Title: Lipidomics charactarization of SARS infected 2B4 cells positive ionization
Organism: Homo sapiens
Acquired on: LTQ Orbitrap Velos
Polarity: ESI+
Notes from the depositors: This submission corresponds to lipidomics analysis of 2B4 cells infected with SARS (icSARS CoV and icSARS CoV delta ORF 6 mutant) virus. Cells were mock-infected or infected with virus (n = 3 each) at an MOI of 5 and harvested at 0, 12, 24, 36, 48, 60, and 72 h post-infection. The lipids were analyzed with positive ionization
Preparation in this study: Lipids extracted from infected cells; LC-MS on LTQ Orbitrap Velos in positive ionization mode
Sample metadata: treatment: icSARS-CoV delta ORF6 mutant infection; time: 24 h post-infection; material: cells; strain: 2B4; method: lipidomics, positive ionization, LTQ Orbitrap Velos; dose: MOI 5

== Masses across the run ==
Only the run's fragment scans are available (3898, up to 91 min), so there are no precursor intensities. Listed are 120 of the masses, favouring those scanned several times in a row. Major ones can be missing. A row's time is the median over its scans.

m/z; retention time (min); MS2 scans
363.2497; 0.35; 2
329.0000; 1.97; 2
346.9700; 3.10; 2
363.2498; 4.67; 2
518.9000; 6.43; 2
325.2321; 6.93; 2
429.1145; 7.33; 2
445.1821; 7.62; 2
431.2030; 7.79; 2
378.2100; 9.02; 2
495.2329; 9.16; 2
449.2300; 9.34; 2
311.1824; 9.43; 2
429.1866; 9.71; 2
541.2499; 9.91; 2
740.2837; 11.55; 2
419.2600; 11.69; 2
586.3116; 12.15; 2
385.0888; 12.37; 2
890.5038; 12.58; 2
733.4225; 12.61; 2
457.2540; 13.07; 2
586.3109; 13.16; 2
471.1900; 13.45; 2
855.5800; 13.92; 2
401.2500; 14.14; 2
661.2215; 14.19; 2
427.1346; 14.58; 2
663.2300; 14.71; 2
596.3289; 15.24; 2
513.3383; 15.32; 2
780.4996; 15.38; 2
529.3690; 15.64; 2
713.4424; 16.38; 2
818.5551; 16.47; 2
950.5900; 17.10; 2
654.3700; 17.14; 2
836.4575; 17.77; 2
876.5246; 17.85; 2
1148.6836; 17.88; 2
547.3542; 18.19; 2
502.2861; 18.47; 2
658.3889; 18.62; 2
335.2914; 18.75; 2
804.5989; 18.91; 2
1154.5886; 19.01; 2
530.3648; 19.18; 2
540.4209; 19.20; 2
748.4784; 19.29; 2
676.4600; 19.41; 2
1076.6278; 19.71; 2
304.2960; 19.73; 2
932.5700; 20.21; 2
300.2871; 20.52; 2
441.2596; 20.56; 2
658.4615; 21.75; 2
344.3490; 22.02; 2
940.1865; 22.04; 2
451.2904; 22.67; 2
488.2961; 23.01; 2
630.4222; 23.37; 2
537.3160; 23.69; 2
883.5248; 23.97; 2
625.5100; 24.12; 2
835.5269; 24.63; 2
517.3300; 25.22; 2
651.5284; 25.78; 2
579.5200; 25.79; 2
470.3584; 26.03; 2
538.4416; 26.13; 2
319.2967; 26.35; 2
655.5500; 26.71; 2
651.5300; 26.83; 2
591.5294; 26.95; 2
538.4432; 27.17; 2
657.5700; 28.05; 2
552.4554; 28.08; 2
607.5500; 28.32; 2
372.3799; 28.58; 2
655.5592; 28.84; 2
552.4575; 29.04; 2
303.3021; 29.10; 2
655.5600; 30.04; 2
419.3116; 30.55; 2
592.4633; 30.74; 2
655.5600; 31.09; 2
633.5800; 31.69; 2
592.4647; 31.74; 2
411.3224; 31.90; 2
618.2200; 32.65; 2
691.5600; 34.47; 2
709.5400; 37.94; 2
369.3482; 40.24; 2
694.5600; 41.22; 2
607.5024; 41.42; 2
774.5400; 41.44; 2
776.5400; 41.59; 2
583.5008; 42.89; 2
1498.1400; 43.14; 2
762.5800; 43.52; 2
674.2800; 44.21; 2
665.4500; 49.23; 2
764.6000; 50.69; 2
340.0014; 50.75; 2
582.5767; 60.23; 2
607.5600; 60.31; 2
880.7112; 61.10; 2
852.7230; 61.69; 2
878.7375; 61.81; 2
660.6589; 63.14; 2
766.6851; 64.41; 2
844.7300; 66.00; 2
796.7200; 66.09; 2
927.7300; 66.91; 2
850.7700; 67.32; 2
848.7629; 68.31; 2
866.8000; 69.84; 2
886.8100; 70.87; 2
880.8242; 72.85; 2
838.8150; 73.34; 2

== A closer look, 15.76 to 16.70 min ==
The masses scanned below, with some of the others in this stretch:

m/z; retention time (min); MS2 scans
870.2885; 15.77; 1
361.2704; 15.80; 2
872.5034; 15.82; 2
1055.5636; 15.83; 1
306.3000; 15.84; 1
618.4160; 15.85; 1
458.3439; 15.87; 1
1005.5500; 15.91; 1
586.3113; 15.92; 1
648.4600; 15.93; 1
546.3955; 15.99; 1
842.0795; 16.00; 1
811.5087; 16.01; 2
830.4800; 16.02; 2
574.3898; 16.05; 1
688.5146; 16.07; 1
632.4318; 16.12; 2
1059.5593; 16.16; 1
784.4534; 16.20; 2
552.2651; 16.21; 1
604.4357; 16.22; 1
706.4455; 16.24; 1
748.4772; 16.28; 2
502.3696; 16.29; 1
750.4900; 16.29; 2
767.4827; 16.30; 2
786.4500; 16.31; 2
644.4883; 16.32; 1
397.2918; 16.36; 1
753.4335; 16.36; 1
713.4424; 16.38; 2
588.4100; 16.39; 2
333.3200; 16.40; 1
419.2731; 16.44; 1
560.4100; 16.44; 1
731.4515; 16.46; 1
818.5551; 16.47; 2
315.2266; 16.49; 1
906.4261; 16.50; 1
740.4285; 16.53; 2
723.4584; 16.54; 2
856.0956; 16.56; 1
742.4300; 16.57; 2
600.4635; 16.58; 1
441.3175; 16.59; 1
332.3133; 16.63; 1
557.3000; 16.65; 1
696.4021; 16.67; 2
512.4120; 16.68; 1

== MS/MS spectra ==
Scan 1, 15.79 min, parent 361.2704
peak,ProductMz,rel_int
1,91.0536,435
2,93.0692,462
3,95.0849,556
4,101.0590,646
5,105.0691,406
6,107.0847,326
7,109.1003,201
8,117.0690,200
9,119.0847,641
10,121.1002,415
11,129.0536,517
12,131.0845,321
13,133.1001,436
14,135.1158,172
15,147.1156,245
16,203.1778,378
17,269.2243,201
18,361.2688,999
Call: The ion is C23H37O3+. (p = 1.00).
Peak assignments: m/z 91.0536 C7H7+; m/z 93.0692 C7H9+; m/z 95.0849 C7H11+; m/z 101.0590 C5H9O2+; m/z 105.0691 C8H9+; m/z 107.0847 C8H11+; m/z 109.1003 C8H13+; m/z 117.0690 C9H9+; m/z 119.0847 C9H11+; m/z 121.1002 C9H13+; m/z 129.0536 C6H9O3+; m/z 131.0845 C10H11+; m/z 133.1001 C10H13+; m/z 135.1158 C10H15+; m/z 147.1156 C11H15+; m/z 203.1778 C15H23+; m/z 269.2243 C20H29+ (C3H8O3 lost); m/z 361.2688 precursor

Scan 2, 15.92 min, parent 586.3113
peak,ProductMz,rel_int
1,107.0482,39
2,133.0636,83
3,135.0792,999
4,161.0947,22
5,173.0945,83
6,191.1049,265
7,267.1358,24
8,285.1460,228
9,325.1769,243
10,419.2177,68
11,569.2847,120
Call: [M+NH4]+ of C36H40O6; a weak lead is CC(C)(c1ccc(O)cc1)c1ccc(OCC(O)COc2ccc(C(C)(C)c3ccc(OCC4CO4)cc3)cc2)cc1 or something close to it. (p = 0.50). Likely class: Benzene and substituted derivatives.
Peak assignments: m/z 133.0636 C9H9O+; m/z 135.0792 C9H11O+; m/z 173.0945 C12H13O+; m/z 191.1049 C12H15O2+; m/z 285.1460 C18H21O3+; m/z 325.1769 C21H25O3+; m/z 419.2177 C27H31O4+; m/z 569.2847 C36H41O6+ (NH3 lost)
Ranked candidates for C36H40O6 [M+NH4]+: CC(C)(c1ccc(O)cc1)c1ccc(OCC(O)COc2ccc(C(C)(C)c3ccc(OCC4CO4)cc3)cc2)cc1 22%; CC1(C)c2ccc(cc2)OCC(O)COc2ccc(cc2)C(C)(C)c2ccc(cc2)OCC(O)COc2ccc1cc2 22%; none of these 56%

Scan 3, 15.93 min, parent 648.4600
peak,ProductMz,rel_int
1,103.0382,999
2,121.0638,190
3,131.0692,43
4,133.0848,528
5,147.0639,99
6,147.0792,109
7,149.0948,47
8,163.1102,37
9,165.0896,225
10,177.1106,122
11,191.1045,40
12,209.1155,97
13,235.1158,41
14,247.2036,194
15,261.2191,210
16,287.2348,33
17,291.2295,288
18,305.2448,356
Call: Fragments with one fitting formula: 147.0639 C6H11O4+, 133.0848 C6H13O3+, 121.0638 C8H9O+, 103.0382 C4H7O3+. Often a marker: 133.0848 (polyethylene glycol unit); isomers are possible.

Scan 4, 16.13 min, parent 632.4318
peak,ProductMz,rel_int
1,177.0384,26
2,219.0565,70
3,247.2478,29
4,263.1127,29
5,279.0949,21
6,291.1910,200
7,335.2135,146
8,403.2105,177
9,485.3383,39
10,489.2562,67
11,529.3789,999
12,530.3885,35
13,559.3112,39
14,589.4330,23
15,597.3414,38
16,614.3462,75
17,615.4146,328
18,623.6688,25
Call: Ion formula probably C33H62NO10+. This scan alone may not settle the call.

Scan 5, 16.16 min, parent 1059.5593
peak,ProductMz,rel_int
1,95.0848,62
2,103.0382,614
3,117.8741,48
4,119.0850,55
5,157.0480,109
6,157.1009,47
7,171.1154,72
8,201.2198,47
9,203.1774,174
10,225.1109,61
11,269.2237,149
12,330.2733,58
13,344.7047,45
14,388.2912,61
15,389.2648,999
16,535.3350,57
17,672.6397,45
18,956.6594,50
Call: C52H89N2O16P2+; most likely C26H44NO8P as [2M+H]+. No structure assigned. (p = 0.88). Likely class: Glycerophospholipids. This ion alone may not settle the call.
Peak assignments: m/z 95.0848 C7H11+; m/z 103.0382 C4H7O3+; m/z 119.0850 C9H11+; m/z 157.0480 C7H9O4+; m/z 201.2198 C13H29O+; m/z 203.1774 C15H23+; m/z 225.1109 C12H17O4+; m/z 269.2237 C20H29+; m/z 389.2648 C24H37O4+; m/z 672.6397 C48H82N+

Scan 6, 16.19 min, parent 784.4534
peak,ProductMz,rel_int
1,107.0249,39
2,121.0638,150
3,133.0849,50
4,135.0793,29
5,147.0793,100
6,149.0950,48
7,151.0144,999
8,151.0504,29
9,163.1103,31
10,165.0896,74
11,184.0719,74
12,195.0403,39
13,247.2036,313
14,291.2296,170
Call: Fragments with one fitting formula: 133.0849 C6H13O3+, 121.0638 C8H9O+.

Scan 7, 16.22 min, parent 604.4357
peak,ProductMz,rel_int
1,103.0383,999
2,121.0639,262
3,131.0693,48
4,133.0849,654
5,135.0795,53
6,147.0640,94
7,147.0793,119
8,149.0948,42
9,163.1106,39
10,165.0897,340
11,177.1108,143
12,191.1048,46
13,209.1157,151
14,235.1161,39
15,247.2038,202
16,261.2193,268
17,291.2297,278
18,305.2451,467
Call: C32H62NO9+; most likely C32H58O9 as [M+NH4]+. No structure assigned. (p = 0.80).
Peak assignments: m/z 103.0383 C4H7O3+; m/z 121.0639 C8H9O+; m/z 131.0693 C6H11O3+; m/z 135.0795 C9H11O+; m/z 147.0640 C6H11O4+; m/z 147.0793 C10H11O+; m/z 149.0948 C10H13O+; m/z 165.0897 C10H13O2+; m/z 191.1048 C12H15O2+; m/z 209.1157 C12H17O3+; m/z 247.2038 C17H27O+; m/z 261.2193 C18H29O+; m/z 291.2297 C19H31O2+; m/z 305.2451 C20H33O2+
Ranked candidates for C32H58O9 [M+NH4]+: CCCCCCCCCCc1ccc(OCCOCCOCCOCCOCCOCCOCCOCCO)cc1 (in silico) 12%; none of these 88%

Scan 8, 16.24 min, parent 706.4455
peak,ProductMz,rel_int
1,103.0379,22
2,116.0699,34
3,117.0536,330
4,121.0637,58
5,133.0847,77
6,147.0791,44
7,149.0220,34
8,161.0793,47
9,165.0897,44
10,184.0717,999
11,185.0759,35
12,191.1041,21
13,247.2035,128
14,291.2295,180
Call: Tentative formulas, best first: C39H64NO10+ 0.74. Assuming C39H64NO10+: fragment formulas: 291.2295 C19H31O2+, 247.2035 C17H27O+, 165.0897 C10H13O2+, 161.0793 C7H13O4+, 147.0791 C10H11O+, 121.0637 C8H9O+, 117.0536 C5H9O3+.

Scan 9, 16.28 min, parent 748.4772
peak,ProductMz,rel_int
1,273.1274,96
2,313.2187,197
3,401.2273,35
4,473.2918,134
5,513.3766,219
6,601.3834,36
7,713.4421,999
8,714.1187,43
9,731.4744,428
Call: Ion formula probably C38H70NO13+. This scan alone may not settle the call. (p = 0.83).
Peak assignments: m/z 473.2918 C21H45O11+; m/z 713.4421 C38H65O12+ (H2O + NH3 lost); m/z 731.4744 C38H69NO12+•

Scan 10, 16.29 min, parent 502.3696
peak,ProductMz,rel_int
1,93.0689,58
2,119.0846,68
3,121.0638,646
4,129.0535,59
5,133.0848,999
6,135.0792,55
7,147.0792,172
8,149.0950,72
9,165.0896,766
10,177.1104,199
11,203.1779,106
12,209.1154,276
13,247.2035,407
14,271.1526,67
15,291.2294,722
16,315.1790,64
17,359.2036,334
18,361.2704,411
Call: [M+NH4]+ of C27H48O7; a weak lead is CCCCCCCCCc1ccc(OCCOCCOCCOCCOCCOCCO)cc1 or something close to it. (p = 0.51). Likely class: Benzene and substituted derivatives.
Peak assignments: m/z 93.0689 C7H9+; m/z 119.0846 C9H11+; m/z 121.0638 C8H9O+; m/z 129.0535 C6H9O3+; m/z 135.0792 C9H11O+; m/z 147.0792 C10H11O+; m/z 149.0950 C10H13O+; m/z 165.0896 C10H13O2+; m/z 203.1779 C15H23+; m/z 209.1154 C12H17O3+; m/z 247.2035 C17H27O+; m/z 271.1526 C14H23O5+; m/z 359.2036 C18H31O7+
Ranked candidates for C27H48O7 [M+NH4]+: CCCCCCCCCc1ccc(OCCOCCOCCOCCOCCOCCO)cc1 37%; CCCCCCC(C)(C)c1ccc(OCCOCCOCCOCCOCCOCCO)cc1 29%; CCC(C)CCC(CC)c1ccc(OCCOCCOCCOCCOCCOCCO)cc1 4%; none of these 30%

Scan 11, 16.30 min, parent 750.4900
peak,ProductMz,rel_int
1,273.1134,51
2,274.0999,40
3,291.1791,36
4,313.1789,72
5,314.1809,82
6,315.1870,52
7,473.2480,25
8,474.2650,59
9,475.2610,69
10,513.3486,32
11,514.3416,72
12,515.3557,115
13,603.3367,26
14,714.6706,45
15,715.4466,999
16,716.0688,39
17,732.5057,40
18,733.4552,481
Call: Ion formula probably C38H72NO13+. This scan alone may not settle the call.

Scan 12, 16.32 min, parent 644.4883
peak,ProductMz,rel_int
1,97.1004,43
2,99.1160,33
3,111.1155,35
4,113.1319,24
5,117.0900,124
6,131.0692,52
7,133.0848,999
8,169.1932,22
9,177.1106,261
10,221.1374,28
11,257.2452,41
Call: [M+NH4]+ of C32H66O11; a weak lead is CCCCCCCCCCCCOCCOCCOCCOCCOCCOCCOCCOCCOCCOCCO or something close to it. (p = 0.70). Likely class: Organooxygen compounds.
Peak assignments: m/z 97.1004 C7H13+; m/z 117.0900 C6H13O2+; m/z 131.0692 C6H11O3+; m/z 133.0848 C6H13O3+; m/z 177.1106 C8H17O4+; m/z 257.2452 C16H33O2+

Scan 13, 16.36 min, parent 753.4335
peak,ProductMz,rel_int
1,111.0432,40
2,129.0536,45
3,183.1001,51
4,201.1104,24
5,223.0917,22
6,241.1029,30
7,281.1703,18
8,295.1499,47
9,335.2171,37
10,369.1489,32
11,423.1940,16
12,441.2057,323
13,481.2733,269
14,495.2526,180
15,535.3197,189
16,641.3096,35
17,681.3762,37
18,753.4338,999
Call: Ion formula probably C38H66NaO13+. This ion alone may not settle the call. (p = 0.68).
Peak assignments: m/z 111.0432 C6H7O2+; m/z 129.0536 C6H9O3+; m/z 183.1001 C10H15O3+; m/z 201.1104 C10H17O4+; m/z 223.0917 C10H16NaO4+; m/z 241.1029 C10H18NaO5+; m/z 281.1703 C14H26NaO4+; m/z 295.1499 C14H24NaO5+; m/z 335.2171 C18H32NaO4+; m/z 369.1489 C16H26NaO8+; m/z 441.2057 C20H34NaO9+; m/z 481.2733 C24H42NaO8+; m/z 495.2526 C24H40NaO9+; m/z 535.3197 C28H48NaO8+; m/z 641.3096 C30H50NaO13+; m/z 681.3762 C34H58NaO12+ (C4H8O lost); m/z 753.4338 precursor

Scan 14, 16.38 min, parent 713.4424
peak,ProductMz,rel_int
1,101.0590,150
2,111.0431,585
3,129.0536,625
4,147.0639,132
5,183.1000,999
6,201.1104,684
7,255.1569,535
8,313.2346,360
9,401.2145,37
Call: Ion formula probably C38H65O12+. (p = 0.64).
Peak assignments: m/z 101.0590 C5H9O2+; m/z 111.0431 C6H7O2+; m/z 129.0536 C6H9O3+; m/z 147.0639 C6H11O4+; m/z 183.1000 C10H15O3+; m/z 201.1104 C10H17O4+; m/z 255.1569 C14H23O4+; m/z 313.2346 C18H33O4+
Ranked candidates for C38H64O12 [M+H]+: O=C1CCCCCCCCCCCCC(=O)OCCCCOC(=O)CCCCC(=O)OCCCCOC(=O)CCCCC(=O)OCCCCO1 (in silico) 12%; none of these 88%

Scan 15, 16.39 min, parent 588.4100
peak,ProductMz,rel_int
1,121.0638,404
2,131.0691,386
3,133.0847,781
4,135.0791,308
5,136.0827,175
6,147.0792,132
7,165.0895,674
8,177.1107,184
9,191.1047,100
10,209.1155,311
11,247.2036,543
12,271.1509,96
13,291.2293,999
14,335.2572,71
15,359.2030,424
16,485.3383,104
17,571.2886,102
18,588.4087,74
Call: Fragments with one fitting formula: 135.0791 C9H11O+, 133.0847 C6H13O3+, 131.0691 C6H11O3+, 121.0638 C8H9O+. Often a marker: 133.0847 (polyethylene glycol unit); isomers are possible.

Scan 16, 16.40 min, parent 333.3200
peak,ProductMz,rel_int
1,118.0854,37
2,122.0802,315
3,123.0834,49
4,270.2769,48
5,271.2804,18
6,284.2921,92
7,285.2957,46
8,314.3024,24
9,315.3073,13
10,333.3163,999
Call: Fragments with one fitting formula: 122.0802 C4H12NO3+, 118.0854 C5H12NO2+.

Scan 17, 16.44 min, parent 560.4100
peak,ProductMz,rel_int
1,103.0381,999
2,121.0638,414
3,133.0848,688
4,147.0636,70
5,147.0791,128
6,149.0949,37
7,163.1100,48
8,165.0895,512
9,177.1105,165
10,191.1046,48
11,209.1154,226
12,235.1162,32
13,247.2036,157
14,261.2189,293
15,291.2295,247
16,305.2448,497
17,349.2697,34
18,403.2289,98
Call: Ion formula probably C30H58NO8+. (p = 0.59).
Peak assignments: m/z 103.0381 C4H7O3+; m/z 121.0638 C8H9O+; m/z 147.0636 C6H11O4+; m/z 147.0791 C10H11O+; m/z 163.1100 C11H15O+; m/z 165.0895 C10H13O2+; m/z 191.1046 C12H15O2+; m/z 209.1154 C12H17O3+; m/z 247.2036 C17H27O+; m/z 261.2189 C18H29O+; m/z 291.2295 C19H31O2+; m/z 305.2448 C20H33O2+; m/z 403.2289 C20H35O8+
Ranked candidates for C30H54O8 [M+NH4]+: CCCCCCCCCCc1ccc(OCCOCCOCCOCCOCCOCCOCCO)cc1 (in silico) 7%; CCCCCCCC(C)(C)c1ccc(OCCOCCOCCOCCOCCOCCOCCO)cc1 (in silico) 3%; none of these 90%

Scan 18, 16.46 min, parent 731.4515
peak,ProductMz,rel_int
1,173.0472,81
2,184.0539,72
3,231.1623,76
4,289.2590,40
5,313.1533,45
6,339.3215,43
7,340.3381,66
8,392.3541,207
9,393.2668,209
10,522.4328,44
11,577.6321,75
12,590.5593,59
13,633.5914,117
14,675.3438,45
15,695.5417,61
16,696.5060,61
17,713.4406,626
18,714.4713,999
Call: Ion formula probably C38H67O13+. This ion alone may not settle the call. Some main peaks are unassigned, so the spectrum may be mixed.

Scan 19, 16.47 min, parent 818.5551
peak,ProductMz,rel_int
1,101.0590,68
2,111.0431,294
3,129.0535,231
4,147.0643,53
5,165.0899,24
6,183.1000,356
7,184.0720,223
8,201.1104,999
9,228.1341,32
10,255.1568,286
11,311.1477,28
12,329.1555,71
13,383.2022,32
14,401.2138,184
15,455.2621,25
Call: Fragments with one fitting formula: 147.0643 C6H11O4+, 129.0535 C6H9O3+, 111.0431 C6H7O2+, 101.0590 C5H9O2+.

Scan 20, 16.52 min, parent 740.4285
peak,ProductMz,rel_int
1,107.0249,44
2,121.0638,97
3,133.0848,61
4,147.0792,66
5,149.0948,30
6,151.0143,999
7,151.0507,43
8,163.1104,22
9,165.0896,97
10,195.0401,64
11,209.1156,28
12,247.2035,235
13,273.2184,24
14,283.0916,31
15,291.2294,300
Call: Fragments with one fitting formula: 133.0848 C6H13O3+, 121.0638 C8H9O+. Tentative formulas, best first: C35H67NO13P+ 0.20.

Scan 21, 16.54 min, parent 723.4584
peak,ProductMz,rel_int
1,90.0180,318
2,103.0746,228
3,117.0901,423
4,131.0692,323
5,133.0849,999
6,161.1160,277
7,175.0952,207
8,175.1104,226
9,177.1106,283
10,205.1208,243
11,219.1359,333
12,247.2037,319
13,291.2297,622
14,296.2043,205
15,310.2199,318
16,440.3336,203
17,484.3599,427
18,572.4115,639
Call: Fragments with one fitting formula: 161.1160 C8H17O3+, 133.0849 C6H13O3+, 131.0692 C6H11O3+, 117.0901 C6H13O2+, 103.0746 C5H11O2+. Often a marker: 133.0849 (polyethylene glycol unit); isomers are possible.

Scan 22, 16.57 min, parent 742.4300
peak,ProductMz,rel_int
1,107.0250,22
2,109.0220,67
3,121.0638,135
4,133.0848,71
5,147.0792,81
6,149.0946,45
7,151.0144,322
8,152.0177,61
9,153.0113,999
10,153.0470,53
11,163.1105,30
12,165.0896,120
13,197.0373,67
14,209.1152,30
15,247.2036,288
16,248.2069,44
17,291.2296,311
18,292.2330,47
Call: Fragments with one fitting formula: 133.0848 C6H13O3+, 121.0638 C8H9O+.

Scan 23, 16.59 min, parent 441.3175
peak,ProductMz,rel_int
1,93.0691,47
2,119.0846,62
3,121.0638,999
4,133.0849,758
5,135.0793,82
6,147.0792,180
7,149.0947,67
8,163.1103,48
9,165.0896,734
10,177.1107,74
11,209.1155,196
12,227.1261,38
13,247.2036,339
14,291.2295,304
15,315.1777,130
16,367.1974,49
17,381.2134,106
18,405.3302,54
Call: [M+H]+ of C25H44O6; a weak lead is CCCCCCCCCc1ccc(OCCOCCOCCOCCOCCO)cc1 or something close to it. (p = 0.52). Likely class: Phenol ethers.
Peak assignments: m/z 93.0691 C7H9+; m/z 119.0846 C9H11+; m/z 121.0638 C8H9O+; m/z 135.0793 C9H11O+; m/z 147.0792 C10H11O+; m/z 149.0947 C10H13O+; m/z 163.1103 C11H15O+; m/z 165.0896 C10H13O2+; m/z 209.1155 C12H17O3+; m/z 247.2036 C17H27O+; m/z 291.2295 C19H31O2+; m/z 315.1777 C16H27O6+
Ranked candidates for C25H44O6 [M+H]+: CCCCCCCCCc1ccc(OCCOCCOCCOCCOCCO)cc1 11%; CCCCCCC(C)(C)c1ccc(OCCOCCOCCOCCOCCO)cc1 9%; CCC(C)CCC(CC)c1ccc(OCCOCCOCCOCCOCCO)cc1 4%; none of these 76%

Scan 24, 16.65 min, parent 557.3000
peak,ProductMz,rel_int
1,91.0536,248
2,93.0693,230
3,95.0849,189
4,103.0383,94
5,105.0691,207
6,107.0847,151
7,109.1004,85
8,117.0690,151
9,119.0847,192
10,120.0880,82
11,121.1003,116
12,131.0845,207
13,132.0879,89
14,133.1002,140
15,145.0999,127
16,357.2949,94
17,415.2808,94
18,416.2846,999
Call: Fragments with one fitting formula: 145.0999 C11H13+, 133.1002 C10H13+, 131.0845 C10H11+, 121.1003 C9H13+, 119.0847 C9H11+, 117.0690 C9H9+, 109.1004 C8H13+, 107.0847 C8H11+, 105.0691 C8H9+, 103.0383 C4H7O3+, 95.0849 C7H11+, 93.0693 C7H9+, 91.0536 C7H7+. Often a marker: 91.0536 (benzyl or tropylium); isomers are possible.

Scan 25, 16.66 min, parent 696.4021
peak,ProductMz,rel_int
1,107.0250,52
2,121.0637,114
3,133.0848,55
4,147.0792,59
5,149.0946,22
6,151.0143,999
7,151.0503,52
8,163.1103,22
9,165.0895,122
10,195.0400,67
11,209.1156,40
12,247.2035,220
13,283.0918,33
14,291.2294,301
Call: Tentative formulas, best first: C33H63NO12P+ 0.53; C38H59NNaO9+ 0.19. Assuming C33H63NO12P+: assigned product ions: 291.2294 C19H31O2+, 247.2035 C17H27O+, 195.0400 C6H12O5P+, 165.0895 C10H13O2+, 151.0503 C5H12O3P+, 151.0143 C4H8O4P+, 147.0792 C10H11O+, 133.0848 C6H13O3+, 121.0637 C8H9O+.

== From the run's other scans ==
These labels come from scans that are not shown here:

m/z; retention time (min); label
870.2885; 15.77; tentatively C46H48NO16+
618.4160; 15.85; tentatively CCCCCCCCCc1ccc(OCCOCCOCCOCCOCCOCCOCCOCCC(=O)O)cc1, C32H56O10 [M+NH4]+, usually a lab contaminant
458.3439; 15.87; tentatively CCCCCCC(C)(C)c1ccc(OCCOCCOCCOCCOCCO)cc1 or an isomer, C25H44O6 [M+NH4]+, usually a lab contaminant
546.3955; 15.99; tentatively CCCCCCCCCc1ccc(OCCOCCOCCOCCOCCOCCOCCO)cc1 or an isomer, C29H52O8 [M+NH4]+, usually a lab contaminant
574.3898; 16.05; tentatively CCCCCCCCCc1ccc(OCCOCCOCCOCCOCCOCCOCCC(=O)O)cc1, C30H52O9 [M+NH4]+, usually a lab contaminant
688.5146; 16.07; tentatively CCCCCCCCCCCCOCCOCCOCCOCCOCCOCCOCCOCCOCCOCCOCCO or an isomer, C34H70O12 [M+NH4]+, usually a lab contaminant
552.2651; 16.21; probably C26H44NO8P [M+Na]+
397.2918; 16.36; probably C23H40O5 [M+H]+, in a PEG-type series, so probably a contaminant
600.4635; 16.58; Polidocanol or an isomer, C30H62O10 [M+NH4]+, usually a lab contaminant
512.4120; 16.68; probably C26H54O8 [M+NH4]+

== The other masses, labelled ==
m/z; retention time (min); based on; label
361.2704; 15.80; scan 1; C23H37O3+
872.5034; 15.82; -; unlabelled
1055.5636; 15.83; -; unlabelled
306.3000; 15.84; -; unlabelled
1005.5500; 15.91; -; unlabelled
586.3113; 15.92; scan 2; tentatively CC(C)(c1ccc(O)cc1)c1ccc(OCC(O)COc2ccc(C(C)(C)c3ccc(OCC4CO4)cc3)cc2)cc1 or an isomer, C36H40O6 [M+NH4]+, usually a lab contaminant
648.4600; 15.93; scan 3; unlabelled
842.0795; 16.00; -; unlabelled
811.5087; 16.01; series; probably an ethoxylated polymer, one of a series with steps of C2H4O
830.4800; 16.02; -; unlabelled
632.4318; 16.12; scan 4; tentatively C33H62NO10+
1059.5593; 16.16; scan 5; probably C26H44NO8P [2M+H]+
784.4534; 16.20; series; probably an ethoxylated polymer, one of a series with steps of C2H4O
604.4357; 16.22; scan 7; probably C32H58O9 [M+NH4]+
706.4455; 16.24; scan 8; unlabelled
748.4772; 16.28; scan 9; tentatively C38H70NO13+
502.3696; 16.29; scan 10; tentatively CCCCCCCCCc1ccc(OCCOCCOCCOCCOCCOCCO)cc1 or an isomer, C27H48O7 [M+NH4]+, usually a lab contaminant
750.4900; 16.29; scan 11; tentatively C38H72NO13+
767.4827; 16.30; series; probably an ethoxylated polymer, one of a series with steps of C2H4O
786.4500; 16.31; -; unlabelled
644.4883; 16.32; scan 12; tentatively CCCCCCCCCCCCOCCOCCOCCOCCOCCOCCOCCOCCOCCOCCO or an isomer, C32H66O11 [M+NH4]+, usually a lab contaminant
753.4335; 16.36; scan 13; tentatively C38H66NaO13+
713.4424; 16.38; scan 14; tentatively C38H65O12+
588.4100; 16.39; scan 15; unlabelled
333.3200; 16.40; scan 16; unlabelled
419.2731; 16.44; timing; probably [M+Na]+ of the molecule that gives 397.2918 (C23H40O5), in a PEG-type series, so probably a contaminant
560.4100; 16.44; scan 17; tentatively C30H58NO8+
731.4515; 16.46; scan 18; tentatively C38H67O13+ (the spectrum may be mixed)
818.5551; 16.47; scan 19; unlabelled
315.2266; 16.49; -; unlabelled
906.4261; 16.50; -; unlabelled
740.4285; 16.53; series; probably an ethoxylated polymer, one of a series with steps of C2H4O
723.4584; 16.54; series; probably an ethoxylated polymer, one of a series with steps of C2H4O
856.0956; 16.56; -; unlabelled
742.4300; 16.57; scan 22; unlabelled
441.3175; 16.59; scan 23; tentatively CCCCCCCCCc1ccc(OCCOCCOCCOCCOCCO)cc1 or an isomer, C25H44O6 [M+H]+, usually a lab contaminant
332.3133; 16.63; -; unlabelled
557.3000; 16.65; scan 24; unlabelled
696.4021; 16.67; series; probably an ethoxylated polymer, one of a series with steps of C2H4O

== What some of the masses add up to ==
- At 16.36 min, 2 masses probably come from one molecule, C23H40O5, in a PEG-type series, so probably a contaminant: 397.2918 [M+H]+ and 419.2731 [M+Na]+.